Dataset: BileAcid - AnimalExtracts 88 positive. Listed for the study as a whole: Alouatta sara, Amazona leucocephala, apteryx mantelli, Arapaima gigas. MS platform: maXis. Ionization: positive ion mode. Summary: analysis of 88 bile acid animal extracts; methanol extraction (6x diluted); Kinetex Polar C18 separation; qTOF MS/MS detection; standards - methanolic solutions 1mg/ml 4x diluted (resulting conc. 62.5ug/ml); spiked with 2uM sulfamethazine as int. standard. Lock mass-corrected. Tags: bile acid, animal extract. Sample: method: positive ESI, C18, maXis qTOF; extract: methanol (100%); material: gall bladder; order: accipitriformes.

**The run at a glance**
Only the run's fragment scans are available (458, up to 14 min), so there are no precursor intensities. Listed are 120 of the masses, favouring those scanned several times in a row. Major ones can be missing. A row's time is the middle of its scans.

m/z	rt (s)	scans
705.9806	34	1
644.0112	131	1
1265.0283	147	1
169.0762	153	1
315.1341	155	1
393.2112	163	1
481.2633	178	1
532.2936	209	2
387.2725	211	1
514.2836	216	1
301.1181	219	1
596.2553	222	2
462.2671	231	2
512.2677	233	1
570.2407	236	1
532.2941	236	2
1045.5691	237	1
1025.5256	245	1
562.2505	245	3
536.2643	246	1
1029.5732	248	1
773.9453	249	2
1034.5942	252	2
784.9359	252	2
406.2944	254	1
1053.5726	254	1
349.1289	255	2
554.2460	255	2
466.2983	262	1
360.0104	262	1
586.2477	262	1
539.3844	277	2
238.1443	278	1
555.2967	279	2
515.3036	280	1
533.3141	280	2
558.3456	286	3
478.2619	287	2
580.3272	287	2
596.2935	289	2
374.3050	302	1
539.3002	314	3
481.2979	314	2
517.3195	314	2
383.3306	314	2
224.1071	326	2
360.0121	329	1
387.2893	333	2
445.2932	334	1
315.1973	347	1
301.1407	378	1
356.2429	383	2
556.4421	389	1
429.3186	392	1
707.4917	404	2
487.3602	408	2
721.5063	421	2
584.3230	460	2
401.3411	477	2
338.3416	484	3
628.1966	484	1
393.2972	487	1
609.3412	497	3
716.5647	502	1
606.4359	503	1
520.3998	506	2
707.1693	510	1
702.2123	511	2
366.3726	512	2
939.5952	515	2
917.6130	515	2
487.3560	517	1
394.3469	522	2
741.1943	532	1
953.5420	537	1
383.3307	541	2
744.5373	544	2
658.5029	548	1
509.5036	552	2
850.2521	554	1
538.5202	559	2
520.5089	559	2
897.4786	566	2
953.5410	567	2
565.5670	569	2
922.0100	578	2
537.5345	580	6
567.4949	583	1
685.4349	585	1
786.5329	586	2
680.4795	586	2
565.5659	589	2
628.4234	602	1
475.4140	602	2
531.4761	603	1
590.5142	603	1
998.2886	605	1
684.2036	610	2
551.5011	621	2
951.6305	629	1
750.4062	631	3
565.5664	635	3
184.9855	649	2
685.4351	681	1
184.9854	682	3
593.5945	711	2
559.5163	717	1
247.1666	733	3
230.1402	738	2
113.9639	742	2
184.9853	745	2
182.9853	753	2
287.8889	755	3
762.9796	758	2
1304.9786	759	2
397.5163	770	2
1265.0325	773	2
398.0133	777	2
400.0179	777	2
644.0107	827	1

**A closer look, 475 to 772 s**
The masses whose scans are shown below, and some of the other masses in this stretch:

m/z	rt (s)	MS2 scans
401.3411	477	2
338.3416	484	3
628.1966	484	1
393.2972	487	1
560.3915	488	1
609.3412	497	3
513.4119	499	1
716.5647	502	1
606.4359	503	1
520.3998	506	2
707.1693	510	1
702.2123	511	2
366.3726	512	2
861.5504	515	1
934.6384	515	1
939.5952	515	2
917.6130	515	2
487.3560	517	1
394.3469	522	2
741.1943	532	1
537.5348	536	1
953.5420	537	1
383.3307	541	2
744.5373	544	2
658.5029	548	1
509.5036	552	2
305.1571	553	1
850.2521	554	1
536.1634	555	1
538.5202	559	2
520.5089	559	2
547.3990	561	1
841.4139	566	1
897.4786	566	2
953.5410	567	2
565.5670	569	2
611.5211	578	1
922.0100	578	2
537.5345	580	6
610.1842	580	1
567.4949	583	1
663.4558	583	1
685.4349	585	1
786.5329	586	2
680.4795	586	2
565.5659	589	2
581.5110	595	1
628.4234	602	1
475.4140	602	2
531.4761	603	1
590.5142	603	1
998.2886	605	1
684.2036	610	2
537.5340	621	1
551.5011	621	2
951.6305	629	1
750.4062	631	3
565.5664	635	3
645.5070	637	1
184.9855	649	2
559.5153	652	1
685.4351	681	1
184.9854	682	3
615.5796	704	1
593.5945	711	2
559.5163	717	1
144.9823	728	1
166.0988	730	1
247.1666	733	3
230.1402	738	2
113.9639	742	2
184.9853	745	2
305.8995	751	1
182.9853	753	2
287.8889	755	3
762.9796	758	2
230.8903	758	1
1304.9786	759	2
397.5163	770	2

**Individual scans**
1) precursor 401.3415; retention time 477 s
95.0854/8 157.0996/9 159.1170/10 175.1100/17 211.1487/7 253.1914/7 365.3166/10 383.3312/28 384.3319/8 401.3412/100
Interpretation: Composition C27H45O2+; not identified further.

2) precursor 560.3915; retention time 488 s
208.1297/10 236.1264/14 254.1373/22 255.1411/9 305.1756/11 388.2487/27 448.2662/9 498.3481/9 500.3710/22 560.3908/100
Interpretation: Losses from the precursor: C2H4O2 to 500.3710. Formula: undetermined. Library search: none.

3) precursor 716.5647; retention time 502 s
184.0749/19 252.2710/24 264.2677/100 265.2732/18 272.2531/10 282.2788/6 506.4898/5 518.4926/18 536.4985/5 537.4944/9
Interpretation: C40H78NO9+; most likely C40H77NO9 as [M+H]+. No structure assigned. Confidence 0.88. Likely class: Sphingolipids. A better scan would help confirm this.
Fragment ions: 518.4926: C34H64NO2+; 282.2788: C18H36NO+; 264.2677: C18H34N+; 184.0749: C12H10NO+

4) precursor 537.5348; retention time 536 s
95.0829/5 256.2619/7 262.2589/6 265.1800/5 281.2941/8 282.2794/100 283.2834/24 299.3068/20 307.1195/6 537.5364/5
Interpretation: C34H69N2O2+; most likely C34H68N2O2 as [M+H]+. No structure assigned. A better scan would help confirm this. Confidence 0.92.
Fragment ions: 537.5364: precursor; 299.3068: C18H39N2O+; 282.2794: C18H36NO+; 281.2941: C18H37N2+
Candidates for C34H68N2O2 [M+H]+, with the chance of each: N-[2-(hexadecanoylamino)ethyl]hexadecanamide, CCCCCCCCCCCCCCCC(=O)NCCNC(=O)CCCCCCCCCCCCCCC 0.41; 2-hexyl-N-[2-(2-hexyldecanoylamino)ethyl]decanamide, CCCCCCCCC(CCCCCC)C(=O)NCCNC(=O)C(CCCCCC)CCCCCCCC 0.04; none of these 0.55

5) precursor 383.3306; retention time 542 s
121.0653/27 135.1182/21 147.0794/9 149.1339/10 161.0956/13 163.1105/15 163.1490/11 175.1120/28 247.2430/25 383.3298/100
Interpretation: [M+H]+ of C27H42O; best candidate, uncertain: CC(C)CCCC(C)C1CCC2C3=CC=C4CC(=O)CCC4(C)C3CCC21C.

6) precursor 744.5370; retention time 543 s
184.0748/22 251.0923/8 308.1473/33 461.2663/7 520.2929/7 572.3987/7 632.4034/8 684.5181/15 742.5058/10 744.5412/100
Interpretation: Losses from the precursor: C2H4O2 to 684.5181. Formula: undetermined. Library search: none.

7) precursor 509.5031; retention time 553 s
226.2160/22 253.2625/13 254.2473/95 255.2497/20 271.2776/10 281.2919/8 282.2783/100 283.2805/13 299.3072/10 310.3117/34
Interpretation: [M+H]+ of C32H64N2O2; a weak lead is N-[2-(tetradecanoylamino)ethyl]hexadecanamide, CCCCCCCCCCCCCCCC(=O)NCCNC(=O)CCCCCCCCCCCCC or something close to it. Confidence 0.50. Likely class: Fatty Acyls.
Fragment ions: 282.2783: C18H36NO+; 254.2473: C16H32NO+; 226.2160: C14H28NO+

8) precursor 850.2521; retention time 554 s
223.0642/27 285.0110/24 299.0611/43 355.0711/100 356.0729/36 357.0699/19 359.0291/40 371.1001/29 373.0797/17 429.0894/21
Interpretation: Reads as siloxane background ion. Confidence 0.95.

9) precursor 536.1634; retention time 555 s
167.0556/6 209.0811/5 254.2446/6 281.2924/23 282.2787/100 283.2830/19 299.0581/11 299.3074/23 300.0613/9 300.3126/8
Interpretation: Reads as siloxane background ion. A better scan would help confirm this. Confidence 0.93.

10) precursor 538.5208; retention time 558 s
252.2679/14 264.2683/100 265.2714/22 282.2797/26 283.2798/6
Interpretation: The fragments point to ceramide: Cer 18:1;O2/16:0, C34H67NO3, [M+H]+. Double-bond positions are not determined.
Fragment ions: 282.2797: C18H36NO+; 264.2683: C18H34N+; 252.2679: C17H34N+

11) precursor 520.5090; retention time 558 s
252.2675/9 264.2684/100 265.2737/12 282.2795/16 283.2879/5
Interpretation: Lipid: Cer 18:1;O2/16:0 (C34H67NO3, [M+H-H2O]+).
Fragment ions: 282.2795: C18H36NO+; 264.2684: C18H34N+; 252.2675: C17H34N+

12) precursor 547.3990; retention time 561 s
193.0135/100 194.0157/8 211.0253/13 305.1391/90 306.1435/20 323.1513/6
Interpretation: C33H55O6+; most likely C33H54O6 as [M+H]+. No structure assigned. Confidence 0.81. Likely class: Benzene and substituted derivatives. This ion alone may not settle the call.
Fragment ions: 305.1391: C17H21O5+; 193.0135: C9H5O5+

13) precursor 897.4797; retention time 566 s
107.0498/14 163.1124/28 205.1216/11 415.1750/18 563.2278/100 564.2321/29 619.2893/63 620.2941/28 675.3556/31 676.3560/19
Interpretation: Tentative composition C53H69O12+. Confidence 0.57.
Fragment ions: 619.2893: C36H43O9+; 563.2278: C32H35O9+; 415.1750: C23H27O7+; 205.1216: C13H17O2+; 163.1124: C11H15O+; 107.0498: C7H7O+
Candidates for C53H68O12 [M+H]+, with the chance of each: CC(C)(C)c1cc(CCC(=O)OCC(COC(=O)CCc2ccc(O)cc2)(COC(=O)CCc2ccc(O)cc2)COC(=O)CCc2cc(C(C)(C)C)c(O)c(C(C)(C)C)c2)ccc1O (in silico) 0.14; none of these 0.86

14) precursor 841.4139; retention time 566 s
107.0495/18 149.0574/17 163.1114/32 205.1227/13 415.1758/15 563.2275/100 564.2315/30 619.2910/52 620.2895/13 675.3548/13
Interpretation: [M+H]+ of C49H60O12; best candidate, uncertain: CC(C)(C)c1cc(CCC(=O)OCC(COC(=O)CCc2ccc(O)cc2)(COC(=O)CCc2ccc(O)cc2)COC(=O)CCc2ccc(O)cc2)cc(C(C)(C)C)c1O. Confidence 0.65. Likely class: Carboxylic acids and derivatives.
Fragment ions: 675.3548: C40H51O9+; 619.2910: C36H43O9+; 563.2275: C32H35O9+; 415.1758: C23H27O7+; 205.1227: C13H17O2+; 163.1114: C11H15O+; 107.0495: C7H7O+
Candidates for C49H60O12 [M+H]+, with the chance of each: CC(C)(C)c1cc(CCC(=O)OCC(COC(=O)CCc2ccc(O)cc2)(COC(=O)CCc2ccc(O)cc2)COC(=O)CCc2ccc(O)cc2)cc(C(C)(C)C)c1O 0.65; none of these 0.35

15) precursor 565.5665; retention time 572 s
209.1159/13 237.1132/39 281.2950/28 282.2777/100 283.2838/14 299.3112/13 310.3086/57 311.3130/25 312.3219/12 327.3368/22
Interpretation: Composition C36H73N2O2+; not identified further.

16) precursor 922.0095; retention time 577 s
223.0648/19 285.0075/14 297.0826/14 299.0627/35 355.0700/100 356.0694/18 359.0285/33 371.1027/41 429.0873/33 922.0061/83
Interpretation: Reads as siloxane background ion. Confidence 0.95.

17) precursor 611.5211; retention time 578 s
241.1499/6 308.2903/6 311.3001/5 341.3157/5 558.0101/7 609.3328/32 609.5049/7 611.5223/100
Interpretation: Reads as siloxane background ion. A better scan would help confirm this. Confidence 0.93.

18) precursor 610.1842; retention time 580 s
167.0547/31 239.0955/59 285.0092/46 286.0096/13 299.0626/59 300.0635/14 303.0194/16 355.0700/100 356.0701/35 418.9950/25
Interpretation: Reads as siloxane background ion. A better scan would help confirm this. Confidence 0.93.

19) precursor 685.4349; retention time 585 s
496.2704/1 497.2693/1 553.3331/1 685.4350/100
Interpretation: Tentative composition C42H63NaO4P+. This ion alone may not settle the call.

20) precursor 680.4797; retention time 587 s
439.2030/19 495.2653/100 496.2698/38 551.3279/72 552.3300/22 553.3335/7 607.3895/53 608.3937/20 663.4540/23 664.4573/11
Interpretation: [M+NH4]+ of C42H63O4P, probably Tris(2,4-di-tert-butylphenyl)phosphate, CC(C)(C)c1ccc(OP(=O)(Oc2ccc(C(C)(C)C)cc2C(C)(C)C)Oc2ccc(C(C)(C)C)cc2C(C)(C)C)c(C(C)(C)C)c1. Confidence 0.80. Likely class: Organic phosphoric acids and derivatives.
Fragment ions: 663.4540: C42H64O4P+; 607.3895: C38H56O4P+; 551.3279: C34H48O4P+; 495.2653: C30H40O4P+; 439.2030: C26H32O4P+
Candidates for C42H63O4P [M+NH4]+, with the chance of each: Tris(2,4-di-tert-butylphenyl)phosphate, CC(C)(C)c1ccc(OP(=O)(Oc2ccc(C(C)(C)C)cc2C(C)(C)C)Oc2ccc(C(C)(C)C)cc2C(C)(C)C)c(C(C)(C)C)c1 0.80; none of these 0.20

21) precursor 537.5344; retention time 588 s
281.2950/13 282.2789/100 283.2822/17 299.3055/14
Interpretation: [M+H]+ of C34H68N2O2; a weak lead is N-[2-(hexadecanoylamino)ethyl]hexadecanamide, CCCCCCCCCCCCCCCC(=O)NCCNC(=O)CCCCCCCCCCCCCCC or something close to it. Confidence 0.52. Likely class: Fatty Acyls.
Fragment ions: 299.3055: C18H39N2O+; 282.2789: C18H36NO+; 281.2950: C18H37N2+

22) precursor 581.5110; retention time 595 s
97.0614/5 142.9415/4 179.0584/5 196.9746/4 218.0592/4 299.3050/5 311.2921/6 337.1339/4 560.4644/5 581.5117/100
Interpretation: Tentative composition C34H70NaO5+. This ion alone may not settle the call.

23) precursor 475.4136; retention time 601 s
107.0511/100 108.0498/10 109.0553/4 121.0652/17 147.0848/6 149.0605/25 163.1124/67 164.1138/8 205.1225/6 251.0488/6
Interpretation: Small ions: 163.1124 C11H15O+, 121.0652 C8H9O+. Formula: undetermined. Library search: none.

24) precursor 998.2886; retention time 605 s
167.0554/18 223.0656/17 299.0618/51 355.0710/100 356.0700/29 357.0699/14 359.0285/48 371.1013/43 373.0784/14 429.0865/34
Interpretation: Reads as siloxane background ion. Confidence 0.95.

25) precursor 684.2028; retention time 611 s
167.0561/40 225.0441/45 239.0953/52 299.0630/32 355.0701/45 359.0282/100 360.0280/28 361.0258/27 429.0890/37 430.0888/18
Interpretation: Reads as siloxane background ion. Confidence 0.95.

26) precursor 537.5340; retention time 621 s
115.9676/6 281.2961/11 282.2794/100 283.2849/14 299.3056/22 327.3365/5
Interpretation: [M+H]+ of C34H68N2O2; a weak lead is N-[2-(hexadecanoylamino)ethyl]hexadecanamide, CCCCCCCCCCCCCCCC(=O)NCCNC(=O)CCCCCCCCCCCCCCC or something close to it. A better scan would help confirm this. Confidence 0.54.
Fragment ions: 327.3365: C20H43N2O+; 299.3056: C18H39N2O+; 282.2794: C18H36NO+; 281.2961: C18H37N2+

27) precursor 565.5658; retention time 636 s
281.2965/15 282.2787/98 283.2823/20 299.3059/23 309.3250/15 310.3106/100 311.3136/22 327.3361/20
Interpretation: [M+H]+ of C36H72N2O2; probably N-[2-(hexadecanoylamino)ethyl]octadecanamide, CCCCCCCCCCCCCCCCCC(=O)NCCNC(=O)CCCCCCCCCCCCCCC or a near isomer. Confidence 0.73. Likely class: Fatty Acyls.
Fragment ions: 327.3361: C20H43N2O+; 310.3106: C20H40NO+; 299.3059: C18H39N2O+; 282.2787: C18H36NO+

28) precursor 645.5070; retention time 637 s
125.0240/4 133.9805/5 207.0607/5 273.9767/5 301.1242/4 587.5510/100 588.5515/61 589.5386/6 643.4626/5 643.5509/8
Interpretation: Reads as inorganic or metal-containing ion. Confidence 0.80.

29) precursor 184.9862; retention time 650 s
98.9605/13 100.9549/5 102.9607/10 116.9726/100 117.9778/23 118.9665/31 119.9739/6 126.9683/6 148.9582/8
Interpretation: Reads as inorganic or metal-containing ion. Confidence 0.80.

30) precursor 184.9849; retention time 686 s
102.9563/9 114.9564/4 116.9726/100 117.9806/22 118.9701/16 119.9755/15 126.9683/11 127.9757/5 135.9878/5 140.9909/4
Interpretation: Reads as inorganic or metal-containing ion. Confidence 0.80.

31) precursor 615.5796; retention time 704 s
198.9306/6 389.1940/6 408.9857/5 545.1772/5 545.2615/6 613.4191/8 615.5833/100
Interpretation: Composition C38H76N2NaO2+; not identified further. This ion alone may not settle the call.

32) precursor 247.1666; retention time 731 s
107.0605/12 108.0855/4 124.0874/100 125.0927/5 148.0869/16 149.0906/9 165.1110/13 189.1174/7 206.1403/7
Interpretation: Composition C12H19N6+; not identified further. This ion alone may not settle the call. Confidence 0.96.
Fragment ions: 206.1403: C10H16N5+; 148.0869: C8H10N3+; 124.0874: C6H10N3+; 107.0605: C6H7N2+

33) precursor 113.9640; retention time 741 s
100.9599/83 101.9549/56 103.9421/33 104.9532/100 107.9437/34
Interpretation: Reads as inorganic or metal-containing ion. Confidence 0.65.

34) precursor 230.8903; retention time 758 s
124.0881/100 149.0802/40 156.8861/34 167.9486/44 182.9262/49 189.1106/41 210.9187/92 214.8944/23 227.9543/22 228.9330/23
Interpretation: Reads as inorganic or metal-containing ion. A better scan would help confirm this. Confidence 0.75.

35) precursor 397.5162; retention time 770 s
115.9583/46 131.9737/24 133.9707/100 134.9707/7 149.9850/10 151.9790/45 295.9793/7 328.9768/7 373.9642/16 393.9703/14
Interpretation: Reads as inorganic or metal-containing ion. Confidence 0.80.

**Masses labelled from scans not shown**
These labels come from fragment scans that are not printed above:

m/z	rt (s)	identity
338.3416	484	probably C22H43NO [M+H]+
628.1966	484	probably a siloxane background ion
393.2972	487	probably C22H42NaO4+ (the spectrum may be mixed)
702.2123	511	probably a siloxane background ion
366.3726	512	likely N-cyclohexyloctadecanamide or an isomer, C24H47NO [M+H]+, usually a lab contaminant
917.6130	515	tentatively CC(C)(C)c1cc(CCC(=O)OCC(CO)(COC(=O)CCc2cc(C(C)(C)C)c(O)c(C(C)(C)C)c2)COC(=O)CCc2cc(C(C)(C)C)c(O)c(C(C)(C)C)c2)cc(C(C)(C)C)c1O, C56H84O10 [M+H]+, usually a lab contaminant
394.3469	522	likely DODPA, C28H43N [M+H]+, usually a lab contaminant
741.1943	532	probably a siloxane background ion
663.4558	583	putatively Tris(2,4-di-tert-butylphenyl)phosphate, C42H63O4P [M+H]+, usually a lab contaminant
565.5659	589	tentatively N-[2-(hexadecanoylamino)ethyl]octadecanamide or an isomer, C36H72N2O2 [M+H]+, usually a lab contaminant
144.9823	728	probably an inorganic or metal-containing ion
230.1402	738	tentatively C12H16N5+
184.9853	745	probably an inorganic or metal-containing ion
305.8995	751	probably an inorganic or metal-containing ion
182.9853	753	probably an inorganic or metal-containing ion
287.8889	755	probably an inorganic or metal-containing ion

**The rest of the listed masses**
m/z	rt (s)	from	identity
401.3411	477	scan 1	probably C27H45O2+
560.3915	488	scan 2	no label
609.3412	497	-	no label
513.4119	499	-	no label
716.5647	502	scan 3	probably C40H77NO9 [M+H]+
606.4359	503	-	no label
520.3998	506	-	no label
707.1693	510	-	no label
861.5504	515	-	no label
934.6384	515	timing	probably [M+NH4]+ of the molecule that gives 917.6130 (C56H84O10), usually a lab contaminant
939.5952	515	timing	probably [M+Na]+ of the molecule that gives 917.6130 (C56H84O10), usually a lab contaminant
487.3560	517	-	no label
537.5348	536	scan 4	probably C34H68N2O2 [M+H]+
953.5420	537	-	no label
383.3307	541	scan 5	tentatively CC(C)CCCC(C)C1CCC2C3=CC=C4CC(=O)CCC4(C)C3CCC21C, C27H42O [M+H]+
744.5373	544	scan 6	no label
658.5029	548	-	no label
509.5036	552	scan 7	tentatively N-[2-(tetradecanoylamino)ethyl]hexadecanamide or an isomer, C32H64N2O2 [M+H]+, usually a lab contaminant
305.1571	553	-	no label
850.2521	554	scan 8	probably a siloxane background ion
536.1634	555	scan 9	probably a siloxane background ion
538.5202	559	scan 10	Cer 18:1;O2/16:0, C34H67NO3 [M+H]+
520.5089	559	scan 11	Cer 18:1;O2/16:0, C34H67NO3 [M+H-H2O]+
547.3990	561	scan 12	probably C33H54O6 [M+H]+
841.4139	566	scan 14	tentatively CC(C)(C)c1cc(CCC(=O)OCC(COC(=O)CCc2ccc(O)cc2)(COC(=O)CCc2ccc(O)cc2)COC(=O)CCc2ccc(O)cc2)cc(C(C)(C)C)c1O, C49H60O12 [M+H]+, usually a lab contaminant
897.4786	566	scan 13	tentatively C53H69O12+
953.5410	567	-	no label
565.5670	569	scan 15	probably C36H73N2O2+
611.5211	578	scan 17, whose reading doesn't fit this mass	no label
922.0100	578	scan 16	probably a siloxane background ion
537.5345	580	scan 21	tentatively N-[2-(hexadecanoylamino)ethyl]hexadecanamide or an isomer, C34H68N2O2 [M+H]+, usually a lab contaminant
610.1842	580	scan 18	probably a siloxane background ion
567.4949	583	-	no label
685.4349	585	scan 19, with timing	probably [M+Na]+ of the molecule that gives 680.4795 (likely Tris(2,4-di-tert-butylphenyl)phosphate), usually a lab contaminant
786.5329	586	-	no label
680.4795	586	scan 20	likely Tris(2,4-di-tert-butylphenyl)phosphate, C42H63O4P [M+NH4]+, usually a lab contaminant
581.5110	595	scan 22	tentatively C34H70NaO5+
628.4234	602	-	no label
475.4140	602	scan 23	no label
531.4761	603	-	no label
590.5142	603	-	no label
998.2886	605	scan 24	probably a siloxane background ion
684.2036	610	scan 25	probably a siloxane background ion
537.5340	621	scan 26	tentatively N-[2-(hexadecanoylamino)ethyl]hexadecanamide or an isomer, C34H68N2O2 [M+H]+, usually a lab contaminant
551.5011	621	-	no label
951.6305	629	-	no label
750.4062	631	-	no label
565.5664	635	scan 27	likely N-[2-(hexadecanoylamino)ethyl]octadecanamide or an isomer, C36H72N2O2 [M+H]+, usually a lab contaminant
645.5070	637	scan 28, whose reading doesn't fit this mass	no label
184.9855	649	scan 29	probably an inorganic or metal-containing ion
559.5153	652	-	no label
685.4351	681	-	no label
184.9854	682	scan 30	probably an inorganic or metal-containing ion
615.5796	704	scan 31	probably C38H76N2NaO2+
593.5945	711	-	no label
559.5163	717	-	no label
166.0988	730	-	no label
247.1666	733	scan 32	probably C12H19N6+
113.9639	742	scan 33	probably an inorganic or metal-containing ion
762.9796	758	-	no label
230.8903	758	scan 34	probably an inorganic or metal-containing ion
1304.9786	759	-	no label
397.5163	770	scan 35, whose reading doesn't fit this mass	no label

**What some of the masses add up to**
- At 515 s, 3 masses probably come from one molecule, tentatively CC(C)(C)c1cc(CCC(=O)OCC(CO)(COC(=O)CCc2cc(C(C)(C)C)c(O)c(C(C)(C)C)c2)COC(=O)CCc2cc(C(C)(C)C)c(O)c(C(C)(C)C)c2)cc(C(C)(C)C)c1O (C56H84O10), usually a lab contaminant: 917.6130 [M+H]+, 939.5952 [M+Na]+ and 934.6384 [M+NH4]+.
- At 586 s, 2 masses probably come from one molecule, likely Tris(2,4-di-tert-butylphenyl)phosphate (C42H63O4P), usually a lab contaminant: 680.4795 [M+NH4]+ and 685.4349 [M+Na]+.